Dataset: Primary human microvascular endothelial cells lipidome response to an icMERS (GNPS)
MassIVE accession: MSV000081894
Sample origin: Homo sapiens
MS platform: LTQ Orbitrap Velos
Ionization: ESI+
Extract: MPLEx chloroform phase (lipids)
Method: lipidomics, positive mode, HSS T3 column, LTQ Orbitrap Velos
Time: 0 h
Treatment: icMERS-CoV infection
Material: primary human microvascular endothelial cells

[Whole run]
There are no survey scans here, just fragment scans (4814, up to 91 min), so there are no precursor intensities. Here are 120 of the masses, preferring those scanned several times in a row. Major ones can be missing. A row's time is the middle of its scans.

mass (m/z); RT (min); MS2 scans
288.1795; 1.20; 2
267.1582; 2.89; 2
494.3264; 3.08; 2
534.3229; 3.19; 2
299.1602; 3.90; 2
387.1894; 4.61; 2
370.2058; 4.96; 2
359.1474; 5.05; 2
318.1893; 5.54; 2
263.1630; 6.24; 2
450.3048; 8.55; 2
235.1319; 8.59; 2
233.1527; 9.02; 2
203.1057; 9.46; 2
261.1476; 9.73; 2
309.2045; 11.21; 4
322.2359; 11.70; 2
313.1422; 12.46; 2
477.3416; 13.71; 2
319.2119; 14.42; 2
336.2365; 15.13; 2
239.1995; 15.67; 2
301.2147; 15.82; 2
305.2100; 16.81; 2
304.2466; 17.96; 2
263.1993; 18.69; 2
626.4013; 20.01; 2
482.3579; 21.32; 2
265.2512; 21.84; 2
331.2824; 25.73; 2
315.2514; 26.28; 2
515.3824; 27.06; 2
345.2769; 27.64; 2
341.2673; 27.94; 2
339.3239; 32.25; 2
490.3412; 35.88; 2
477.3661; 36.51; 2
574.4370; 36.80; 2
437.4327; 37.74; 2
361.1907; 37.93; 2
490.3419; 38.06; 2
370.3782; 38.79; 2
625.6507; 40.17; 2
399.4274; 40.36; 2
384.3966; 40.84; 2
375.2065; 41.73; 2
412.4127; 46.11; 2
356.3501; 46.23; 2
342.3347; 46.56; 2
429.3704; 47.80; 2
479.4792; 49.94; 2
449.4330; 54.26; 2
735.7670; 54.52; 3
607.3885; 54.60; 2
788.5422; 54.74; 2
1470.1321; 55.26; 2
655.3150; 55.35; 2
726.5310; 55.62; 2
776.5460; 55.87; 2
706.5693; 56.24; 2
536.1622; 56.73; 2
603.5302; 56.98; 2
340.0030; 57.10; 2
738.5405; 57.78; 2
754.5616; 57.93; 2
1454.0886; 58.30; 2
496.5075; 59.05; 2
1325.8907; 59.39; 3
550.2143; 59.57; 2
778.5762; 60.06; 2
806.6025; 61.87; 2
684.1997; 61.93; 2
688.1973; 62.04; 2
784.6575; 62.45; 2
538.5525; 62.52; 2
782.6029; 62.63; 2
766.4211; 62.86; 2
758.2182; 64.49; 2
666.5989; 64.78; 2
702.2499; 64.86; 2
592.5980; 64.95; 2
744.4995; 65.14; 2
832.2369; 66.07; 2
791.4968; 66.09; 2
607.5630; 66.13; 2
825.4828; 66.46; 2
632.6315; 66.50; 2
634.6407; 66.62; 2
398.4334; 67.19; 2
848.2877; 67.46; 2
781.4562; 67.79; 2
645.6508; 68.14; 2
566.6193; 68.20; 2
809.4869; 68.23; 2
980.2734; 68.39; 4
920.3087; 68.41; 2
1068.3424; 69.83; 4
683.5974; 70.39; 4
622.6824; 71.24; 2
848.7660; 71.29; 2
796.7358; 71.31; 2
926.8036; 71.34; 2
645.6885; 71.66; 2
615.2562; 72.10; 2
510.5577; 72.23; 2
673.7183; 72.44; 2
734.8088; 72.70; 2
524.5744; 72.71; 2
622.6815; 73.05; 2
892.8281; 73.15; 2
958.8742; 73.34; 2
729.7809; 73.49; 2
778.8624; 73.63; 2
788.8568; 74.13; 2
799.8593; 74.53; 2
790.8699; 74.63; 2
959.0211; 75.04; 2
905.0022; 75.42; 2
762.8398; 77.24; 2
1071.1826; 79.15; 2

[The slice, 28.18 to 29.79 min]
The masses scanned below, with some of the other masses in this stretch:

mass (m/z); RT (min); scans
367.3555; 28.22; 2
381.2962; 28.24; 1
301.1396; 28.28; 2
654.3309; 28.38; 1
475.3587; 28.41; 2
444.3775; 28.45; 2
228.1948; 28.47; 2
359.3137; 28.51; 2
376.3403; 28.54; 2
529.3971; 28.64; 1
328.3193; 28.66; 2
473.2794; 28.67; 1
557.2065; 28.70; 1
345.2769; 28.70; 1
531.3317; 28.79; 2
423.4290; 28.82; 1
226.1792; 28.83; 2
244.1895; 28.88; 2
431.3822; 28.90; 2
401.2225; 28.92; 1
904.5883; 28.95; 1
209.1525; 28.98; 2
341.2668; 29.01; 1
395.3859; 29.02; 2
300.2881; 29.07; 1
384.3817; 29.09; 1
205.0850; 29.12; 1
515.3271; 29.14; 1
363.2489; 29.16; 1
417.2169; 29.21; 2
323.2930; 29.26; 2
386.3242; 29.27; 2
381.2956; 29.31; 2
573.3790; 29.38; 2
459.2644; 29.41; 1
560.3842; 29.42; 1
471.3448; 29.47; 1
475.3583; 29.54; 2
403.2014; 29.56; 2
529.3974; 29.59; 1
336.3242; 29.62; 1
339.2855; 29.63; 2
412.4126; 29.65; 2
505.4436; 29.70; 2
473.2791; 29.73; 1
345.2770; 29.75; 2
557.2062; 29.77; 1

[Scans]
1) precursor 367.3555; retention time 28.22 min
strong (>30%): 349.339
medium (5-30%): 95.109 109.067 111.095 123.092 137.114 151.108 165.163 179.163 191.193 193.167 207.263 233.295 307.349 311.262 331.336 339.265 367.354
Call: Tentative composition C24H47O2+. Some main peaks are unassigned, so the spectrum may be mixed.

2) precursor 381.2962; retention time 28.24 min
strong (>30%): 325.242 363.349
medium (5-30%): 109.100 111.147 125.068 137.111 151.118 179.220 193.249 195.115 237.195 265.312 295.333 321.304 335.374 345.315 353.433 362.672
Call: Tentative composition C21H42NaO4+. This scan alone may not settle the call.

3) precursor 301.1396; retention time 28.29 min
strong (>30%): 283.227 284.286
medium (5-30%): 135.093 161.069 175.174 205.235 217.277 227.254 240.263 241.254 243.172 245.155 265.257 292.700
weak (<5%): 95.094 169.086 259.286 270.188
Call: Tentative composition C16H22NaO4+. This scan alone may not settle the call.

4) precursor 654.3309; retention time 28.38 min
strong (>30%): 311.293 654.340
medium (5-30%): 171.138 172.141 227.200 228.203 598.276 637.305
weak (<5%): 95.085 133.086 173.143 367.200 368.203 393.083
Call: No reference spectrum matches. No formula scored well. Losses from the precursor: NH3 to 637.305. Fragments with one fitting formula: 171.138 C10H19O2+.

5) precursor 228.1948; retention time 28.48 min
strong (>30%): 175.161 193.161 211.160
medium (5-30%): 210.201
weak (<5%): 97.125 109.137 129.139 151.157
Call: The ion is C13H26NO2+. This scan alone may not settle the call. Some main peaks are unassigned, so the spectrum may be mixed.

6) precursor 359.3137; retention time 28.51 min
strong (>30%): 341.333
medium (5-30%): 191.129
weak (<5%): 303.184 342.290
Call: The ion is C21H43O4+. This scan alone may not settle the call. Some main peaks are unassigned, so the spectrum may be mixed.

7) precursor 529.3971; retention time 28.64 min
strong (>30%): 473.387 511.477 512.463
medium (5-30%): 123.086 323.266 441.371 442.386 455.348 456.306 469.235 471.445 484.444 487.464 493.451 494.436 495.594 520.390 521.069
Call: Tentative composition C32H53N2O4+. This scan alone may not settle the call.

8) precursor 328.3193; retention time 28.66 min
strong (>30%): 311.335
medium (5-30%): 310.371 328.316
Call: Tentative composition C20H42NO2+. Some main peaks are unassigned, so the spectrum may be mixed.

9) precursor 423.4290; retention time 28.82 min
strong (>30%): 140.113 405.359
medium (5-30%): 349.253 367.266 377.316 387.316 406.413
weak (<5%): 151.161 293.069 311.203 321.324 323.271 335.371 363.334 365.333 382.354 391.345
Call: Tentative composition C27H55N2O+. This scan alone may not settle the call. Some main peaks are unassigned, so the spectrum may be mixed.

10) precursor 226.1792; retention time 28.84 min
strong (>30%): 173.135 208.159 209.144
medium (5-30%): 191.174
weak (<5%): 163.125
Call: The ion is C13H24NO2+. This scan alone may not settle the call. Some main peaks are unassigned, so the spectrum may be mixed.

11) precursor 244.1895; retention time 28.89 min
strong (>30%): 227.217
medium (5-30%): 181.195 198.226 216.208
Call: Tentative composition C13H26NO3+. Some main peaks are unassigned, so the spectrum may be mixed.

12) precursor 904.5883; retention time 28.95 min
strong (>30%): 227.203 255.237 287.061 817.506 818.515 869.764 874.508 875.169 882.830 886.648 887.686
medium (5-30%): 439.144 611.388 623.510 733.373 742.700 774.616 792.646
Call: Tentative composition C47H87NO13P+. Some main peaks are unassigned, so the spectrum may be mixed.

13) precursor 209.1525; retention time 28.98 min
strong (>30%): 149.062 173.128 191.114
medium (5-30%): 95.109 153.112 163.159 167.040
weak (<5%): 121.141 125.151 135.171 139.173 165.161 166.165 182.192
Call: The ion is C13H21O2+. This scan alone may not settle the call. Some main peaks are unassigned, so the spectrum may be mixed.

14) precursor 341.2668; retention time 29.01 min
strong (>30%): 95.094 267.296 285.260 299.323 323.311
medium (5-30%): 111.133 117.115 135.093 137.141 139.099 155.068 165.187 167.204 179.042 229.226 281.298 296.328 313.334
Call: Tentative composition C20H37O4+. This scan alone may not settle the call.

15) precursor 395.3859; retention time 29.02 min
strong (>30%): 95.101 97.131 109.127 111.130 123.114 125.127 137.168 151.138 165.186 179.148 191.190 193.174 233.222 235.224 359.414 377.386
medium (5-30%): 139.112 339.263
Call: The ion is C26H51O2+. This scan alone may not settle the call. Some main peaks are unassigned, so the spectrum may be mixed.

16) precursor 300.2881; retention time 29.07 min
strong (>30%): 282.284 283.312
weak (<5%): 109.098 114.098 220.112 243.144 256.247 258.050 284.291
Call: The ion is C18H38NO2+. Some main peaks are unassigned, so the spectrum may be mixed.

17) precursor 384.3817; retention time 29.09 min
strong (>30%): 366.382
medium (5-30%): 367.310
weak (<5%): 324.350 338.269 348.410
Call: The ion is C24H50NO2+. Some main peaks are unassigned, so the spectrum may be mixed.

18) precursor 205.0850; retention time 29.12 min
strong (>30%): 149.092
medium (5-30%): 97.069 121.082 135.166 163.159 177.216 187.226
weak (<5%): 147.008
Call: The ion is C12H13O3+. This scan alone may not settle the call. Some main peaks are unassigned, so the spectrum may be mixed.

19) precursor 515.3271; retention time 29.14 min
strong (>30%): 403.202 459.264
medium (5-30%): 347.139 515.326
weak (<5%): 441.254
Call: Ion C31H48O4P+, likely [M+H]+ of C31H47O4P; structure open. This scan alone may not settle the call.

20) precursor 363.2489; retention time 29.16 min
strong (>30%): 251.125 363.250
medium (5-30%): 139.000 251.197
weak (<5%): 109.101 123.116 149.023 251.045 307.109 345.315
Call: Tentatively Bis(2-ethylhexyl), CCCCC(CC)COC(=O)C=CC(=O)OCC(CC)CCCC (C20H36O4, [M+Na]+).
Chance of each structure for C20H36O4 [M+Na]+: Bis(2-ethylhexyl), CCCCC(CC)COC(=O)C=CC(=O)OCC(CC)CCCC 50%; 2-Butenedioic acid (2Z)-, dioctyl ester, CCCCCCCCOC(=O)C=CC(=O)OCCCCCCCC 7%; bis(6-methylheptyl) (Z)-but-2-enedioate, CC(C)CCCCCOC(=O)C=CC(=O)OCCCCCC(C)C 3%; not listed 40%

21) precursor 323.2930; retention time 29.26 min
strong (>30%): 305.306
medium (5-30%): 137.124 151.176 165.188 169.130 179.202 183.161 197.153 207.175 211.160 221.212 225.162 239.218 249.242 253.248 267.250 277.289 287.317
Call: The ion is C21H39O2+. This scan alone may not settle the call. Some main peaks are unassigned, so the spectrum may be mixed.

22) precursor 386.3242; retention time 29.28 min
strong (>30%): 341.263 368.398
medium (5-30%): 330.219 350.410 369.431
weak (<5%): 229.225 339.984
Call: Tentative composition C22H44NO4+. This scan alone may not settle the call. Some main peaks are unassigned, so the spectrum may be mixed.

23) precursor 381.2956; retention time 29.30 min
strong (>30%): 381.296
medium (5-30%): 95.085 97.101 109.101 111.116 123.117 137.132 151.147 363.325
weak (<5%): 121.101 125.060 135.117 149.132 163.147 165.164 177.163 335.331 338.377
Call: Fragment formulas: 123.117 C9H15+, 109.101 C8H13+. Tentative composition C21H42NaO4+.

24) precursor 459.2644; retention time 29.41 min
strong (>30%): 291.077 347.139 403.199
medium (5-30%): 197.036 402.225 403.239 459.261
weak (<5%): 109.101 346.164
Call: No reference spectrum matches. Candidate ion formulas, none certain: C29H35N2O3+, score 0.22.

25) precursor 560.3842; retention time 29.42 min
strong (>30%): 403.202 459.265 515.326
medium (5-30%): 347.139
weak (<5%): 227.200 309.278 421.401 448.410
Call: Formula C33H54NO4P ([M+H]+), rings plus double bonds: 8. No structure assigned.

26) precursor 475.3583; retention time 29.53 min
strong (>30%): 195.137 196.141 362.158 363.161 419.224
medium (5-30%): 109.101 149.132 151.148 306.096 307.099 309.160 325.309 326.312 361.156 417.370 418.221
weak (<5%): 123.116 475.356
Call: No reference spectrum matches. No formula scored well. Fragments with one fitting formula: 151.148 C11H19+, 149.132 C11H17+, 109.101 C8H13+.

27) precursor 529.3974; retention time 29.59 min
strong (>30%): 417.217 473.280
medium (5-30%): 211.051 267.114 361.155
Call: Tentative composition C32H53N2O4+. Another ion of the same compound would help confirm this. Some main peaks are unassigned, so the spectrum may be mixed.

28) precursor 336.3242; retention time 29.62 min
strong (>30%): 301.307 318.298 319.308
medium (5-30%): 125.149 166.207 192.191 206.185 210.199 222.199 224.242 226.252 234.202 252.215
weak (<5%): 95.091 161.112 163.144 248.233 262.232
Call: The ion is C22H42NO+. This scan alone may not settle the call.

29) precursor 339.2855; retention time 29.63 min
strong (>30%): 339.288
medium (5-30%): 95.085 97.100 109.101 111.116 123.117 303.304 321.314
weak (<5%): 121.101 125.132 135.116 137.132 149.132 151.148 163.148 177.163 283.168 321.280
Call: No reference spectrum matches. No formula scored well. Fragments with one fitting formula: 123.117 C9H15+, 111.116 C8H15+, 109.101 C8H13+, 97.100 C7H13+, 95.085 C7H11+.

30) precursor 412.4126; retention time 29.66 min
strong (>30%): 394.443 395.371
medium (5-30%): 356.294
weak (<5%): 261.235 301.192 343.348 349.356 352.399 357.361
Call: Tentative composition C26H54NO2+. Some main peaks are unassigned, so the spectrum may be mixed.

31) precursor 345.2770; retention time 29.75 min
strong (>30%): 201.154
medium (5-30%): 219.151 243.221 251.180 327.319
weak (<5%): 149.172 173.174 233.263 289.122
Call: The ion is C23H37O2+. This scan alone may not settle the call.

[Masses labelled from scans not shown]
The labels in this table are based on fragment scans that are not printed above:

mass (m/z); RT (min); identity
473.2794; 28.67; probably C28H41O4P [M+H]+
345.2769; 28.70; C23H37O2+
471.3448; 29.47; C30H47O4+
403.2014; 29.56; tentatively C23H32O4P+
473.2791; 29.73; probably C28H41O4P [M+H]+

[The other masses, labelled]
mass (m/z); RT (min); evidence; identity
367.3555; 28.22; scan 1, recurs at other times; tentatively C24H47O2+ (the spectrum may be mixed) (perhaps background, or a peak's tail)
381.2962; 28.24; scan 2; tentatively C21H42NaO4+
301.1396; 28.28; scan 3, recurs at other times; tentatively C16H22NaO4+ (perhaps background, or a peak's tail)
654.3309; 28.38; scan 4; unassigned
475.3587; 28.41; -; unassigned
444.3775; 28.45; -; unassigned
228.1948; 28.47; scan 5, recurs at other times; probably C13H26NO2+ (the spectrum may be mixed) (perhaps background, or a peak's tail)
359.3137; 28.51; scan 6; probably C21H43O4+ (the spectrum may be mixed)
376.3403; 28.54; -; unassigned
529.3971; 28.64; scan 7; tentatively C32H53N2O4+
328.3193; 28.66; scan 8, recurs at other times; tentatively C20H42NO2+ (the spectrum may be mixed) (perhaps background, or a peak's tail)
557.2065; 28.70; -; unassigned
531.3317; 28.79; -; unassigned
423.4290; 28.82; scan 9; tentatively C27H55N2O+ (the spectrum may be mixed)
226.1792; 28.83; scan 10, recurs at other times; probably C13H24NO2+ (the spectrum may be mixed) (perhaps background, or a peak's tail)
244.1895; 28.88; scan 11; tentatively C13H26NO3+ (the spectrum may be mixed)
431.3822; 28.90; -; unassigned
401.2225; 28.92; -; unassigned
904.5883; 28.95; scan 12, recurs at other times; tentatively C47H87NO13P+ (the spectrum may be mixed) (perhaps background, or a peak's tail)
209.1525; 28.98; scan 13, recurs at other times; probably C13H21O2+ (the spectrum may be mixed) (perhaps background, or a peak's tail)
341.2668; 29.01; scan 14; tentatively C20H37O4+
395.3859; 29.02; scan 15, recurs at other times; probably C26H51O2+ (the spectrum may be mixed) (perhaps background, or a peak's tail)
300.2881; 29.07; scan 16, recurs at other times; probably C18H38NO2+ (the spectrum may be mixed) (perhaps background, or a peak's tail)
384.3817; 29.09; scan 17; probably C24H50NO2+ (the spectrum may be mixed)
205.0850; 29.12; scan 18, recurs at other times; probably C12H13O3+ (the spectrum may be mixed) (perhaps background, or a peak's tail)
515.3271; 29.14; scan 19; probably C31H47O4P [M+H]+
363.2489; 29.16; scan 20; tentatively Bis(2-ethylhexyl), C20H36O4 [M+Na]+, usually a lab contaminant
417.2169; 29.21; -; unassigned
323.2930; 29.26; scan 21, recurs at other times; probably C21H39O2+ (the spectrum may be mixed) (perhaps background, or a peak's tail)
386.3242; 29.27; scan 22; tentatively C22H44NO4+ (the spectrum may be mixed)
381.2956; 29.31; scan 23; tentatively C21H42NaO4+
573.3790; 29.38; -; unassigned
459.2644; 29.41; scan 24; unassigned
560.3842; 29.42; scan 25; probably C33H54NO4P [M+H]+
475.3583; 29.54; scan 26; unassigned
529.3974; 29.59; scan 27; tentatively C32H53N2O4+ (the spectrum may be mixed)
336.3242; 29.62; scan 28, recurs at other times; probably C22H42NO+ (perhaps background, or a peak's tail)
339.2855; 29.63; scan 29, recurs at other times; unassigned (perhaps background, or a peak's tail)
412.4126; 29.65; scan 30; tentatively C26H54NO2+ (the spectrum may be mixed)
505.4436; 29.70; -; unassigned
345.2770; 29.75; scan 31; probably C23H37O2+
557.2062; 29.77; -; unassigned